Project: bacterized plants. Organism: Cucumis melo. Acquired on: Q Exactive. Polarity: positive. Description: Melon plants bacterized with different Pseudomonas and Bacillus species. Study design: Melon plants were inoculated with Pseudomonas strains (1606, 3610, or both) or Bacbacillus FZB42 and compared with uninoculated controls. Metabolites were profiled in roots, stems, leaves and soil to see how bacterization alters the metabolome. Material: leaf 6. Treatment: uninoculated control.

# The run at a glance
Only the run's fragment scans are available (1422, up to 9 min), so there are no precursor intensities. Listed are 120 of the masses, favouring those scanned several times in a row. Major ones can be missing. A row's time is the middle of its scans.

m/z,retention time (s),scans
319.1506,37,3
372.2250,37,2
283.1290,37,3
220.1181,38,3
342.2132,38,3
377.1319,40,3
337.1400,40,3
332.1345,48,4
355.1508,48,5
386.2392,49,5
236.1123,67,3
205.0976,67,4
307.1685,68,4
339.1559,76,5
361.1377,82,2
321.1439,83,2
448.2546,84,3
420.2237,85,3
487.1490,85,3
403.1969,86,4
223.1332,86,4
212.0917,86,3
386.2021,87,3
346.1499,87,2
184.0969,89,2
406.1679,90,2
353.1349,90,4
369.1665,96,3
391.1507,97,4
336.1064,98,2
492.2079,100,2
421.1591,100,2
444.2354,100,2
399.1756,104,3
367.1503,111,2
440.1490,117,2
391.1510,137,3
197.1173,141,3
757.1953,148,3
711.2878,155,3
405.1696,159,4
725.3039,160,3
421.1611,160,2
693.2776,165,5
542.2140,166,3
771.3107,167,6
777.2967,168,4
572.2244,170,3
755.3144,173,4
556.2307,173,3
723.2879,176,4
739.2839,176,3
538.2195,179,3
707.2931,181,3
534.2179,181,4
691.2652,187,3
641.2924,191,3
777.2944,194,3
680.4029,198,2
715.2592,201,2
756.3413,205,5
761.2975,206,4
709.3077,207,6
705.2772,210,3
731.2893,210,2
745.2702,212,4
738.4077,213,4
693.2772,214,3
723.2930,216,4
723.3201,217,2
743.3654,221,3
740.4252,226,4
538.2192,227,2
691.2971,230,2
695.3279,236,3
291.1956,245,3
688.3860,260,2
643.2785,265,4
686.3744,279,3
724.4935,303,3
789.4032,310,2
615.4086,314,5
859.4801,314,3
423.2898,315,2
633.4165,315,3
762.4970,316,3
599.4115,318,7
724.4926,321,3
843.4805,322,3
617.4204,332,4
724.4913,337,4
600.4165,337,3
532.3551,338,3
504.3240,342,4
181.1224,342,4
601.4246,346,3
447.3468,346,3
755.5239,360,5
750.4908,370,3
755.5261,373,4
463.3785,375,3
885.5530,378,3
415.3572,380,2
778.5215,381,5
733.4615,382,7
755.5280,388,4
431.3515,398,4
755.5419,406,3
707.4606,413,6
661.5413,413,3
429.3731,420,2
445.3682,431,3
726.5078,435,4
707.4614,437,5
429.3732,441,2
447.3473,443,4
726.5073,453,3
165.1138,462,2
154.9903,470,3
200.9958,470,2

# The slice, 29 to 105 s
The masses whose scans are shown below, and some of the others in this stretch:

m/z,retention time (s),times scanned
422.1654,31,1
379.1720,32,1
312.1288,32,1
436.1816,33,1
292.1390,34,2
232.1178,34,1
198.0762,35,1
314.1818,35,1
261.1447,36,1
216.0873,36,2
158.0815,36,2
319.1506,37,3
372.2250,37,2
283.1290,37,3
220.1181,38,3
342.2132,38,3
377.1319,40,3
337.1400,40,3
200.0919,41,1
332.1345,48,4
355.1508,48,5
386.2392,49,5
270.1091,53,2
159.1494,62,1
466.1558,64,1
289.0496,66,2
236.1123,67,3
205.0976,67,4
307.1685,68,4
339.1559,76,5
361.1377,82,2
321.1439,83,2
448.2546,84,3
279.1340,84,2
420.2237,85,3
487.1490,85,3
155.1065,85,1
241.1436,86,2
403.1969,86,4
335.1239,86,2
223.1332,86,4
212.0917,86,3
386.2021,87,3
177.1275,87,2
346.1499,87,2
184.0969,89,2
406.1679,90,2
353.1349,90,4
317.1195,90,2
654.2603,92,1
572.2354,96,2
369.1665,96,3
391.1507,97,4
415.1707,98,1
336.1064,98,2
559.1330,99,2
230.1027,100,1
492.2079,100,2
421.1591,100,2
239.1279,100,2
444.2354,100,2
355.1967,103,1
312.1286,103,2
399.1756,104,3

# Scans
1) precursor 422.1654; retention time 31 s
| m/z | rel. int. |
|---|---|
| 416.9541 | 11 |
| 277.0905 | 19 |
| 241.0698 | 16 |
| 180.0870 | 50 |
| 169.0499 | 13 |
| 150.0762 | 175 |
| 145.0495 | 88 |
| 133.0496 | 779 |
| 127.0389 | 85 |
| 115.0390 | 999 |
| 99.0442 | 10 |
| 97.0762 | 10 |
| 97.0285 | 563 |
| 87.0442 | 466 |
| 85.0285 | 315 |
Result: Likely formula C17H24O11 ([M+NH4]+, ion C17H28NO11+).
Annotated peaks:
- 85.0285: C4H5O2+
- 87.0442: C4H7O2+
- 97.0285: C5H5O2+
- 115.0390: C5H7O3+
- 127.0389: C6H7O3+
- 133.0496: C5H9O4+
- 145.0495: C6H9O4+
- 150.0762: C5H12NO4+
- 180.0870: C6H14NO5+
Structure candidates for C17H24O11 [M+NH4]+, most likely first:
- OCC1(O)COC(OCC2OC(Oc3ccc(O)cc3)C(O)C(O)C2O)C1O 0.48
- OCC1OC(Oc2ccc(O)cc2)C(OC2OCC(O)(CO)C2O)C(O)C1O 0.09
- OCC1(O)COC(OCC2OC(Oc3ccccc3O)C(O)C(O)C2O)C1O 0.08
- other 0.35

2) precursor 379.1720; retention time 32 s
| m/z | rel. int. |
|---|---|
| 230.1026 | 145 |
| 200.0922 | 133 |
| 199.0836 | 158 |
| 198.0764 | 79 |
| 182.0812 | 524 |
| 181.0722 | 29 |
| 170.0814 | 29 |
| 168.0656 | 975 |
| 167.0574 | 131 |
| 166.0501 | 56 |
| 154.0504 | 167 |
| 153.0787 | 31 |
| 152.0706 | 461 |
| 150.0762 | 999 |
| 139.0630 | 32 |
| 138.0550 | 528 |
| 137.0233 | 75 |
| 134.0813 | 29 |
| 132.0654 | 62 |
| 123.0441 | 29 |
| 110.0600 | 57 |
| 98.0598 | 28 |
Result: Low-mass fragments fit 168.0656 C8H10NO3+, 154.0504 C7H8NO3+, 152.0706 C8H10NO2+, 150.0762 C5H12NO4+, 138.0550 C7H8NO2+, 132.0654 C5H10NO3+, 110.0600 C6H8NO+.

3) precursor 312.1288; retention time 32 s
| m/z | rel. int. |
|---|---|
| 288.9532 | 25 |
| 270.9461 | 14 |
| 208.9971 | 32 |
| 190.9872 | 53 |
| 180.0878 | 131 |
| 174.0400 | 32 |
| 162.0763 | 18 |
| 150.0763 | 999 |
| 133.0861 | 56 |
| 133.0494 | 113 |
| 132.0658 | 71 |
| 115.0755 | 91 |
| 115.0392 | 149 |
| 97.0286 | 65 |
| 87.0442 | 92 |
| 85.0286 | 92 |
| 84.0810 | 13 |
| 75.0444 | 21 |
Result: The ion is best explained as C11H22NO9+.
Annotated peaks:
- 85.0286: C4H5O2+
- 87.0442: C4H7O2+
- 97.0286: C5H5O2+
- 115.0392: C5H7O3+
- 115.0755: C6H11O2+
- 133.0494: C5H9O4+
- 133.0861: C6H13O3+
- 150.0763: C5H12NO4+

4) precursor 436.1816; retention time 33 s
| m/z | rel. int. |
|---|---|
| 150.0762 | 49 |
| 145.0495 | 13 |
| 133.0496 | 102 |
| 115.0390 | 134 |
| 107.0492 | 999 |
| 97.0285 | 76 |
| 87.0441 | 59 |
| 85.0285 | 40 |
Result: Likely formula C18H26O11 ([M+NH4]+, ion C18H30NO11+).
Annotated peaks:
- 85.0285: C4H5O2+
- 87.0441: C4H7O2+
- 97.0285: C5H5O2+
- 107.0492: C7H7O+
- 115.0390: C5H7O3+
- 133.0496: C5H9O4+
- 150.0762: C5H12NO4+
Structure candidates for C18H26O11 [M+NH4]+, most likely first:
- OCc1ccccc1OC1OC(COC2OCC(O)(CO)C2O)C(O)C(O)C1O 0.07
- OCc1ccc(OC2OC(COC3OCC(O)(CO)C3O)C(O)C(O)C2O)cc1 0.07
- OCC1(O)COC(OCC2OC(OCc3ccc(O)cc3)C(O)C(O)C2O)C1O 0.06
- OCC1OC(OCc2ccc(O)cc2)C(O)C(O)C1(O)C1OCC(O)(CO)C1O 0.04
- other 0.76

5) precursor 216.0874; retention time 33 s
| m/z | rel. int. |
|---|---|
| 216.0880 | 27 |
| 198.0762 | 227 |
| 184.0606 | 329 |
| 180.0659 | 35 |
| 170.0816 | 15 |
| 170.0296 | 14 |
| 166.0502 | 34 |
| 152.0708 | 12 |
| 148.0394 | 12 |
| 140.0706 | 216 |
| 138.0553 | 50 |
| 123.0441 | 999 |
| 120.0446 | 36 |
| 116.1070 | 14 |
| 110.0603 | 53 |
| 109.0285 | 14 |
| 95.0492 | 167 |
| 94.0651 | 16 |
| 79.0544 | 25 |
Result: Ion formula C9H14NO5+; adduct and structure open.
Annotated peaks:
- 95.0492: C6H7O+
- 110.0603: C6H8NO+
- 123.0441: C7H7O2+ (loss of C2H7NO3)
- 138.0553: C7H8NO2+ (loss of C2H6O3)
- 140.0706: C7H10NO2+ (loss of C2H4O3)
- 184.0606: C8H10NO4+ (loss of CH4O)
- 198.0762: C9H12NO4+ (loss of H2O)
- 216.0880: precursor

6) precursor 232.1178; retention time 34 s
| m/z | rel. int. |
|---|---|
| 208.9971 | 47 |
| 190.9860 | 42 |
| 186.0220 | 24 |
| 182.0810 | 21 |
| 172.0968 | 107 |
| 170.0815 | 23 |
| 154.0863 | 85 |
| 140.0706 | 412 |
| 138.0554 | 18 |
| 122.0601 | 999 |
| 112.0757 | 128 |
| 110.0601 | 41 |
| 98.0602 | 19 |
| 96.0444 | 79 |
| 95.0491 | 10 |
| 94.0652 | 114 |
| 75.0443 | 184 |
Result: Ion formula C10H18NO5+; adduct and structure open.
Annotated peaks:
- 75.0443: C3H7O2+
- 94.0652: C6H8N+
- 96.0444: C5H6NO+
- 110.0601: C6H8NO+
- 112.0757: C6H10NO+
- 122.0601: C7H8NO+
- 140.0706: C7H10NO2+ (loss of C3H8O3)
- 154.0863: C8H12NO2+ (loss of C2H6O3)
- 172.0968: C8H14NO3+ (loss of C2H4O2)

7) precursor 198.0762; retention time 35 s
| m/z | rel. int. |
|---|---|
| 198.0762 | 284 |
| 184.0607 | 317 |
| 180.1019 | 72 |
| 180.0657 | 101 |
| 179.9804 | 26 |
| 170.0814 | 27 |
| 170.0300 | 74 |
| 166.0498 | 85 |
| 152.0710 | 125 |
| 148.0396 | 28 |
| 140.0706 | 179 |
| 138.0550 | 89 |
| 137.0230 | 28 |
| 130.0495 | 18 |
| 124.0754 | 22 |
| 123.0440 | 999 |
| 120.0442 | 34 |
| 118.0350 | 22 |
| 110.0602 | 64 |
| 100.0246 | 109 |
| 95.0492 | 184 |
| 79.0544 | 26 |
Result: Ion formula C9H12NO4+; adduct and structure open.
Annotated peaks:
- 95.0492: C6H7O+
- 110.0602: C6H8NO+ (loss of C3H4O3)
- 123.0440: C7H7O2+ (loss of C2H5NO2)
- 138.0550: C7H8NO2+ (loss of C2H4O2)
- 140.0706: C7H10NO2+ (loss of C2H2O2)
- 152.0710: C8H10NO2+ (loss of CH2O2)
- 166.0498: C8H8NO3+ (loss of CH4O)
- 180.0657: C9H10NO3+ (loss of H2O)
- 184.0607: C8H10NO4+ (loss of CH2)
- 198.0762: precursor

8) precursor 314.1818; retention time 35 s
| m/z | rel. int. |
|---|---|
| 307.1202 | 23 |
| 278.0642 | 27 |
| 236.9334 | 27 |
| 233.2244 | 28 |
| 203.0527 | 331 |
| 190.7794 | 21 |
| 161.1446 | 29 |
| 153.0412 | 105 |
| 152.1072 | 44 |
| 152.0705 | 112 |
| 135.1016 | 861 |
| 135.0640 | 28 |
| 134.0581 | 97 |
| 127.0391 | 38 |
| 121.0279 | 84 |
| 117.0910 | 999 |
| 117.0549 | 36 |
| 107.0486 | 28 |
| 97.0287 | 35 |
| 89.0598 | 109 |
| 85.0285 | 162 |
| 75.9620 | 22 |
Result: Tentative composition C12H28NO8+.
Annotated peaks:
- 85.0285: C4H5O2+
- 89.0598: C4H9O2+
- 117.0910: C6H13O2+
- 121.0279: C7H5O2+
- 135.1016: C6H15O3+
- 152.0705: C8H10NO2+
- 152.1072: C9H14NO+
- 153.0412: C7H7NO3+•

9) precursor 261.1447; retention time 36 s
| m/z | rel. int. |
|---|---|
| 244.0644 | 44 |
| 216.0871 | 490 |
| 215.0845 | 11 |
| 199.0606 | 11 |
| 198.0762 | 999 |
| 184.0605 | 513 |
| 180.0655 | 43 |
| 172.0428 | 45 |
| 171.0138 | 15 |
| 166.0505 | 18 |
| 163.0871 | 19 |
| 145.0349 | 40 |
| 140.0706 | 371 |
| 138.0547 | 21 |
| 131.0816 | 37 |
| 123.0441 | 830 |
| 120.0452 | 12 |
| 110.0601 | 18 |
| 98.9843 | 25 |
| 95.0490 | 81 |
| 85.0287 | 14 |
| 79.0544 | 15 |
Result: Ion formula C11H21N2O5+; adduct and structure open.
Annotated peaks:
- 95.0490: C6H7O+
- 123.0441: C7H7O2+
- 140.0706: C7H10NO2+
- 180.0655: C9H10NO3+
- 184.0605: C8H10NO4+
- 198.0762: C9H12NO4+
- 216.0871: C9H14NO5+ (loss of C2H7N)

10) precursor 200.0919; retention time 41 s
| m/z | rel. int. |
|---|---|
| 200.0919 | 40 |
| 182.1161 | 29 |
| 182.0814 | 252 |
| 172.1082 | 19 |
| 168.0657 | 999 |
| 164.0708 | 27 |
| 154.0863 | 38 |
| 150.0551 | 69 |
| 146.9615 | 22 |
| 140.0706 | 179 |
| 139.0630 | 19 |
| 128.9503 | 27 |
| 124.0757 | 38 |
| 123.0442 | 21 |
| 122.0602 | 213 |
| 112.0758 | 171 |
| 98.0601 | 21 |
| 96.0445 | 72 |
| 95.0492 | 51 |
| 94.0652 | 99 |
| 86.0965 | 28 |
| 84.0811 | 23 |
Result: Ion formula C9H14NO4+; adduct and structure open.
Annotated peaks:
- 94.0652: C6H8N+
- 95.0492: C6H7O+
- 96.0445: C5H6NO+
- 112.0758: C6H10NO+ (loss of C3H4O3)
- 122.0602: C7H8NO+ (loss of C2H6O3)
- 140.0706: C7H10NO2+ (loss of C2H4O2)
- 150.0551: C8H8NO2+
- 168.0657: C8H10NO3+ (loss of CH4O)
- 182.0814: C9H12NO3+ (loss of H2O)
- 200.0919: precursor

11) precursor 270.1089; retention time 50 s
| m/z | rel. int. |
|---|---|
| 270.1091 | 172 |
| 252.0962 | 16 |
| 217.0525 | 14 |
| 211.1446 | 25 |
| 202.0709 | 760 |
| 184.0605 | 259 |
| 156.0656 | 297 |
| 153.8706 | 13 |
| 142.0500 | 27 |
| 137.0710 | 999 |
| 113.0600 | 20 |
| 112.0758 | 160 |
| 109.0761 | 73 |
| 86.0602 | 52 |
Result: Formula C11H15N3O5 ([M+H]+), rings plus double bonds: 6. No structure assigned.
Annotated peaks:
- 86.0602: C4H8NO+
- 109.0761: C6H9N2+
- 112.0758: C6H10NO+
- 137.0710: C7H9N2O+
- 156.0656: C7H10NO3+
- 184.0605: C8H10NO4+ (loss of C3H6N2O)
- 202.0709: C8H12NO5+ (loss of C3H4N2)
- 270.1091: precursor

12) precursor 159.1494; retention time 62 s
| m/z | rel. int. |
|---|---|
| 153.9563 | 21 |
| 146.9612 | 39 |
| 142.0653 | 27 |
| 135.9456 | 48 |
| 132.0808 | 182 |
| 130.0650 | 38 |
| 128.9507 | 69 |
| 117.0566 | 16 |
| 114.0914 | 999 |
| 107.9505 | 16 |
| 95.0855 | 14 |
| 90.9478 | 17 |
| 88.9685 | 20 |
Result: Likely formula C8H18N2O ([M+H]+, ion C8H19N2O+).
Annotated peaks:
- 114.0914: C6H12NO+ (loss of C2H7N)

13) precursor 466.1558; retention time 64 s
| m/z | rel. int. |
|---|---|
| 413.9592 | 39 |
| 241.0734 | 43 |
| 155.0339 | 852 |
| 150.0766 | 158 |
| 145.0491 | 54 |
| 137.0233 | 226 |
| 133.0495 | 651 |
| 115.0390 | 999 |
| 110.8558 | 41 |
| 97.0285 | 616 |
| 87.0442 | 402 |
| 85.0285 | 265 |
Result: Ion formula C18H28NO13+; adduct and structure open.
Annotated peaks:
- 85.0285: C4H5O2+
- 87.0442: C4H7O2+
- 97.0285: C5H5O2+
- 115.0390: C5H7O3+
- 133.0495: C5H9O4+
- 137.0233: C7H5O3+
- 145.0491: C6H9O4+
- 150.0766: C5H12NO4+
- 155.0339: C7H7O4+

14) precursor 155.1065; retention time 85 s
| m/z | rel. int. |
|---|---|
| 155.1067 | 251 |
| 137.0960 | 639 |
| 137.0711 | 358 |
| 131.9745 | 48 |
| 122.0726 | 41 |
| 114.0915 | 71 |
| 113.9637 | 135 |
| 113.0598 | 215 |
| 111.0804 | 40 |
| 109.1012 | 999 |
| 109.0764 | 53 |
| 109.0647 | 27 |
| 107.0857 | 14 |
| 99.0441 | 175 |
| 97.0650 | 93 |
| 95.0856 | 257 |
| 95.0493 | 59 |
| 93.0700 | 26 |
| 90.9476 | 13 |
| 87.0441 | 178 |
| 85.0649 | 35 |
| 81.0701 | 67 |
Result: Likely formula C9H14O2 ([M+H]+, ion C9H15O2+).
Annotated peaks:
- 81.0701: C6H9+ (loss of C3H6O2)
- 87.0441: C4H7O2+ (loss of C5H8)
- 95.0493: C6H7O+ (loss of C3H8O)
- 95.0856: C7H11+ (loss of C2H4O2)
- 97.0650: C6H9O+ (loss of C3H6O)
- 99.0441: C5H7O2+ (loss of C4H8)
- 109.1012: C8H13+ (loss of CH2O2)
- 111.0804: C7H11O+ (loss of C2H4O)
- 113.0598: C6H9O2+ (loss of C3H6)
- 137.0960: C9H13O+ (loss of H2O)
- 155.1067: precursor
Structure candidates for C9H14O2 [M+H]+, most likely first:
- 2-nonen-4-olide, CCCCCC1C=CC(=O)O1 0.43
- 2-butan-2-yl-2,3-dihydropyran-6-one, CCC(C)C1CC=CC(=O)O1 0.05
- 2-butyl-3-methyl-2H-furan-5-one, CCCCC1OC(=O)C=C1C 0.03
- other 0.49

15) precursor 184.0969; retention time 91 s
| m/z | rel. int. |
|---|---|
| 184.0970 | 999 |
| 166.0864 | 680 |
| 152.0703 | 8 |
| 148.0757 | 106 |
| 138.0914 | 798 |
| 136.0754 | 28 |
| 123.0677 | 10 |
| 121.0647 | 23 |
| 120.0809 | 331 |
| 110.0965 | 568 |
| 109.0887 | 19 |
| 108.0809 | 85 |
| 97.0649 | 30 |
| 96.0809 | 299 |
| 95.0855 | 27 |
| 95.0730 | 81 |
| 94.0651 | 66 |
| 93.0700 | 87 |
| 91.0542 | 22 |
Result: Ion formula C9H14NO3+; adduct and structure open.
Annotated peaks:
- 93.0700: C7H9+ (loss of C2H5NO3)
- 94.0651: C6H8N+ (loss of C3H6O3)
- 96.0809: C6H10N+ (loss of C3H4O3)
- 108.0809: C7H10N+ (loss of C2H4O3)
- 110.0965: C7H12N+ (loss of C2H2O3)
- 120.0809: C8H10N+ (loss of CH2O2 + H2O)
- 138.0914: C8H12NO+ (loss of CH2O2)
- 148.0757: C9H10NO+ (loss of 2 H2O)
- 166.0864: C9H12NO2+ (loss of H2O)
- 184.0970: precursor

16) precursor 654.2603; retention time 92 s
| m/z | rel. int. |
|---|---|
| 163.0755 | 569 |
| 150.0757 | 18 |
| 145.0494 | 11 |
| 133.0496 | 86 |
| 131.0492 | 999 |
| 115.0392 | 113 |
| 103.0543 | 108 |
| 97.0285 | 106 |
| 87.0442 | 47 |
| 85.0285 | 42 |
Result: Likely formula C27H40O17 ([M+NH4]+, ion C27H44NO17+). Class: Fatty Acyls.
Annotated peaks:
- 85.0285: C4H5O2+
- 87.0442: C4H7O2+
- 97.0285: C5H5O2+
- 103.0543: C8H7+
- 115.0392: C5H7O3+
- 131.0492: C9H7O+
- 133.0496: C5H9O4+
- 163.0755: C10H11O2+
Structure candidates for C27H40O17 [M+NH4]+, most likely first:
- COc1cc(C=CCOC2OC(COC3OCC(O)(CO)C3O)C(O)C(O)C2O)ccc1OC1OC(CO)C(O)C(O)C1O (in silico) 0.05
- COc1cc(C=CCOC2OC(CO)C(O)C(O)C2O)ccc1OC1OC(CO)C(O)C(OC2OCC(O)(CO)C2O)C1O (in silico) 0.04
- COc1cc(C=CCOC2OC(CO)C(O)C(O)C2O)ccc1OC1OC(COC2OCC(O)(CO)C2O)C(O)C(O)C1O (in silico) 0.03
- COc1cc(C=CCOC2OC(CO)C(O)C(O)C2O)ccc1OC1OC(CO)C(O)C(O)C1OC1OCC(O)(CO)C1O (in silico) 0.03
- other 0.85

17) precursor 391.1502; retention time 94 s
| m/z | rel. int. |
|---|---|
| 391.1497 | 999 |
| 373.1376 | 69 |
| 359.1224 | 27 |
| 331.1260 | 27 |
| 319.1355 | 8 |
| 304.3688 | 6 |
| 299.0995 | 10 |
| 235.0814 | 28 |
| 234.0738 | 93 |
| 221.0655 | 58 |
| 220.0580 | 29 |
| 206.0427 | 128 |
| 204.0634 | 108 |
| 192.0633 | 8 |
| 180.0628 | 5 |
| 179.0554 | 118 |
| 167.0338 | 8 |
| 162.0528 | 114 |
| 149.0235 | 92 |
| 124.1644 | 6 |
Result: Level 4: C19H22N2O7 | [M+H]+.
Annotated peaks:
- 149.0235: C8H5O3+
- 167.0338: C8H7O4+
- 179.0554: C6H11O6+
- 221.0655: C8H13O7+
- 235.0814: C9H15O7+
- 359.1224: C18H19N2O6+ (loss of CH4O)
- 391.1497: precursor

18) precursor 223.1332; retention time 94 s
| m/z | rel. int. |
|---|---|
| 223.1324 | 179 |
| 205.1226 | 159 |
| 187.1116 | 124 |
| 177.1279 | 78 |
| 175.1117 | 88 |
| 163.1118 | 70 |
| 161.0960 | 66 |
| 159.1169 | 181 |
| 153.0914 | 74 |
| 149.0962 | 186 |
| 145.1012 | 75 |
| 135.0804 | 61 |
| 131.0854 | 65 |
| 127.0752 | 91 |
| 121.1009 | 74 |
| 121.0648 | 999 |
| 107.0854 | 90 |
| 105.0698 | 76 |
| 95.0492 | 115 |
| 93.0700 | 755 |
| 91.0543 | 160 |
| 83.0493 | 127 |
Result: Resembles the [M+H-H2O]+ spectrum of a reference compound (CC(=O)CCCCC(=O)CCCCC(=O)O, m/z 211.1329); the precursor differs by +C. (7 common, 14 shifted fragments) That gives C13H19O3+. The link is tentative.
Annotated peaks:
- 83.0493: C5H7O+
- 91.0543: C7H7+
- 93.0700: C7H9+
- 95.0492: C6H7O+
- 105.0698: C8H9+
- 107.0854: C8H11+
- 121.0648: C8H9O+
- 121.1009: C9H13+
- 127.0752: C7H11O2+ (loss of C6H8O)
- 131.0854: C10H11+ (loss of C3H8O3)
- 135.0804: C9H11O+ (loss of C4H8O2)
- 145.1012: C11H13+ (loss of C2H6O3)
- 153.0914: C9H13O2+ (loss of C4H6O)
- 159.1169: C12H15+ (loss of CH2O2 + H2O)
- 163.1118: C11H15O+ (loss of C2H4O2)
- 175.1117: C12H15O+ (loss of CH4O2)
- 177.1279: C12H17O+ (loss of CH2O2)
- 187.1116: C13H15O+ (loss of 2 H2O)
- 205.1226: C13H17O2+ (loss of H2O)
- 223.1324: precursor

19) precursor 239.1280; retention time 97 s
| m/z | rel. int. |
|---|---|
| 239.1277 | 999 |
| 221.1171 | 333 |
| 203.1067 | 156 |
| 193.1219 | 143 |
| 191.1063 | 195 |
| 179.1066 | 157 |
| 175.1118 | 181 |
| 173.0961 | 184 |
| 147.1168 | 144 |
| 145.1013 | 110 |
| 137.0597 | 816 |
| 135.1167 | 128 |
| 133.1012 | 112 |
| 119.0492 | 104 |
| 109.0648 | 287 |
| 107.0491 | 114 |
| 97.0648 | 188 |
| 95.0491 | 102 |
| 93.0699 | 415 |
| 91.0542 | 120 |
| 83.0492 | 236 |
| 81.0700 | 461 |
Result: Likely formula C13H18O4 ([M+H]+, ion C13H19O4+).
Annotated peaks:
- 81.0700: C6H9+
- 83.0492: C5H7O+
- 91.0542: C7H7+
- 93.0699: C7H9+
- 95.0491: C6H7O+
- 97.0648: C6H9O+
- 107.0491: C7H7O+
- 109.0648: C7H9O+
- 119.0492: C8H7O+
- 133.1012: C10H13+
- 135.1167: C10H15+
- 137.0597: C8H9O2+
- 145.1013: C11H13+ (loss of C2H6O4)
- 147.1168: C11H15+ (loss of C2H4O4)
- 173.0961: C12H13O+
- 175.1118: C12H15O+ (loss of CH2O2 + H2O)
- 179.1066: C11H15O2+ (loss of C2H4O2)
- 191.1063: C12H15O2+ (loss of CH4O2)
- 193.1219: C12H17O2+ (loss of CH2O2)
- 203.1067: C13H15O2+ (loss of 2 H2O)
- 221.1171: C13H17O3+ (loss of H2O)
- 239.1277: precursor

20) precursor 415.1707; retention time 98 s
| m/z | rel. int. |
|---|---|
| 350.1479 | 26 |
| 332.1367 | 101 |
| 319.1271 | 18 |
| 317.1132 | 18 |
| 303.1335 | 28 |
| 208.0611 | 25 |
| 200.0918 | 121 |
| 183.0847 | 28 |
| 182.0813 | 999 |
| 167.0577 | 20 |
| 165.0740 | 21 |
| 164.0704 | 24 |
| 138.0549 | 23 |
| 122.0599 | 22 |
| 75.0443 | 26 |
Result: Ranked ion formulas (unconfirmed): C18H27N2O9+ 0.22.

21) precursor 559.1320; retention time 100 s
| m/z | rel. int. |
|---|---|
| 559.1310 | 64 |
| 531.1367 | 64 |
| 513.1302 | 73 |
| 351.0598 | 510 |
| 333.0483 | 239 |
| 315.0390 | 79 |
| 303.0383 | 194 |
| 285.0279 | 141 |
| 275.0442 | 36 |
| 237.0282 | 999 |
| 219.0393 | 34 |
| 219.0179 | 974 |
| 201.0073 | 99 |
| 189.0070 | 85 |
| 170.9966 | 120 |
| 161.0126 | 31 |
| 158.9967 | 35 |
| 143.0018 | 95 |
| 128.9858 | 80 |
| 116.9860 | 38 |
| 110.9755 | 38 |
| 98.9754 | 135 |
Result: Ranked ion formulas (unconfirmed): C25H27N4O7S2+ 0.27.

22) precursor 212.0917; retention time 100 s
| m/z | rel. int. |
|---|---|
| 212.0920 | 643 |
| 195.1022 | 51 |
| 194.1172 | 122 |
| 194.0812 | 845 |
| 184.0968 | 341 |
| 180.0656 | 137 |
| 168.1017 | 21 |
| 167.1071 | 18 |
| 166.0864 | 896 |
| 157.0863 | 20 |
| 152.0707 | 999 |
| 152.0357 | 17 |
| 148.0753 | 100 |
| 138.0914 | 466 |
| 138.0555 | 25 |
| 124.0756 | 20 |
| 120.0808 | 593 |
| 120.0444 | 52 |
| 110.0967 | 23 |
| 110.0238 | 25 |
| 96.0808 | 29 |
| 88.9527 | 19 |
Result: Ion formula C10H14NO4+; adduct and structure open.
Annotated peaks:
- 120.0444: C7H6NO+ (loss of C3H8O3)
- 120.0808: C8H10N+ (loss of C2H4O4)
- 138.0914: C8H12NO+ (loss of C2H2O3)
- 148.0753: C9H10NO+ (loss of CH2O2 + H2O)
- 152.0707: C8H10NO2+ (loss of C2H4O2)
- 166.0864: C9H12NO2+ (loss of CH2O2)
- 180.0656: C9H10NO3+ (loss of CH4O)
- 184.0968: C9H14NO3+ (loss of CO)
- 194.0812: C10H12NO3+ (loss of H2O)
- 212.0920: precursor

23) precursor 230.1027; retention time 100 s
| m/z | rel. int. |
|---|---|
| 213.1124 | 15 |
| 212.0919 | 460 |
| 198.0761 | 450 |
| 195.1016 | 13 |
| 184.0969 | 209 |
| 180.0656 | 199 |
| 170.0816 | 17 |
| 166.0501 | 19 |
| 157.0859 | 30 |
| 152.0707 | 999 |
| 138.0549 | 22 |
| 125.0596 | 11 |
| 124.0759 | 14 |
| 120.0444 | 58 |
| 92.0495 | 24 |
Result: Likely formula C10H15NO5 ([M+H]+, ion C10H16NO5+).
Annotated peaks:
- 120.0444: C7H6NO+
- 152.0707: C8H10NO2+ (loss of C2H6O3)
- 180.0656: C9H10NO3+
- 184.0969: C9H14NO3+ (loss of CH2O2)
- 198.0761: C9H12NO4+ (loss of CH4O)
- 212.0919: C10H14NO4+ (loss of H2O)

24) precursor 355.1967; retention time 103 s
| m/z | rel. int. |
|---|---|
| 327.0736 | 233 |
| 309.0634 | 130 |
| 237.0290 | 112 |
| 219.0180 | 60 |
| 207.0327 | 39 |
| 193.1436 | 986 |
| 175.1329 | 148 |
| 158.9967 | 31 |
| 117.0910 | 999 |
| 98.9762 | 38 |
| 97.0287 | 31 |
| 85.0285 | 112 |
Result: Likely formula C15H30O9 ([M+H]+, ion C15H31O9+).
Annotated peaks:
- 85.0285: C4H5O2+
- 117.0910: C6H13O2+
- 175.1329: C9H19O3+
- 193.1436: C9H21O4+

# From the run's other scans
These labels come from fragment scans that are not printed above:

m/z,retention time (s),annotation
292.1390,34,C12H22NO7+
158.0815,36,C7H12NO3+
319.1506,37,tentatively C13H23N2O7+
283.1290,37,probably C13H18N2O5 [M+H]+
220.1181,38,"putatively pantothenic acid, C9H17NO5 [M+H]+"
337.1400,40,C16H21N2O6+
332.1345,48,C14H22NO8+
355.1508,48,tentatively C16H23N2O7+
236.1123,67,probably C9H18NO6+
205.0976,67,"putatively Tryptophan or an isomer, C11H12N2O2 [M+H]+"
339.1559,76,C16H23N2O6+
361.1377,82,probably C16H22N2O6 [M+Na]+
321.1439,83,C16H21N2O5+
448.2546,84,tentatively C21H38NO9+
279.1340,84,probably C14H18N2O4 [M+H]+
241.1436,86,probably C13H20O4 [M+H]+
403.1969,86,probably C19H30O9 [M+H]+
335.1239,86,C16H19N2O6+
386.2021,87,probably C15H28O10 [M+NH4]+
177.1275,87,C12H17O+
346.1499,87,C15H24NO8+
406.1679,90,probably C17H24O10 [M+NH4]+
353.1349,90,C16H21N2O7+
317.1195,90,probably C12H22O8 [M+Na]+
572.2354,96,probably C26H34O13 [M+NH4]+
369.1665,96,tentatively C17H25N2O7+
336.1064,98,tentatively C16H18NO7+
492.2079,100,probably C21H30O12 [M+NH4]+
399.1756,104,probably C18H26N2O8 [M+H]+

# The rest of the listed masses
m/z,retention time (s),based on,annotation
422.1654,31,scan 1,probably C17H24O11 [M+NH4]+
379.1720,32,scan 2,unknown
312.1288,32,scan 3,C11H22NO9+
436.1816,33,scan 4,probably C18H26O11 [M+NH4]+
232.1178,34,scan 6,C10H18NO5+
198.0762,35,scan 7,C9H12NO4+
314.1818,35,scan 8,tentatively C12H28NO8+
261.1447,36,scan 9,C11H21N2O5+
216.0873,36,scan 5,C9H14NO5+
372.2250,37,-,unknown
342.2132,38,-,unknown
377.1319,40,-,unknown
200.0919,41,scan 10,C9H14NO4+
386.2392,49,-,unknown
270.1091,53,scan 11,probably C11H15N3O5 [M+H]+
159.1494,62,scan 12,probably C8H18N2O [M+H]+
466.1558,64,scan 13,C18H28NO13+
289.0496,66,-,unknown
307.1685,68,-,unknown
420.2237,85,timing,probably [M+NH4]+ of the molecule that gives 403.1969 (C19H30O9)
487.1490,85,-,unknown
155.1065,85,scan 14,probably C9H14O2 [M+H]+
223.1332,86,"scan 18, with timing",probably [M+H-H2O]+ of the molecule that gives 241.1436 (C13H20O4)
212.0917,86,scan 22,C10H14NO4+
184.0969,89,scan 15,C9H14NO3+
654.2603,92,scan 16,probably C27H40O17 [M+NH4]+
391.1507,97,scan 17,probably C19H22N2O7 [M+H]+
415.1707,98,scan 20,unknown
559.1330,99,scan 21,unknown
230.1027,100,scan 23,probably C10H15NO5 [M+H]+
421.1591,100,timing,probably [M+Na]+ of the molecule that gives 399.1756 (C18H26N2O8)
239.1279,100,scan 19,probably C13H18O4 [M+H]+
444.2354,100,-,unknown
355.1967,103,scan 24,probably C15H30O9 [M+H]+
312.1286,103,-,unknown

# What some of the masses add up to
- At 86 s, 2 masses probably come from one molecule, C13H20O4: 241.1436 [M+H]+ and 223.1332 [M+H-H2O]+.
- At 86 s, 2 masses probably come from one molecule, C19H30O9: 403.1969 [M+H]+ and 420.2237 [M+NH4]+.
- At 104 s, 2 masses probably come from one molecule, C18H26N2O8: 399.1756 [M+H]+ and 421.1591 [M+Na]+.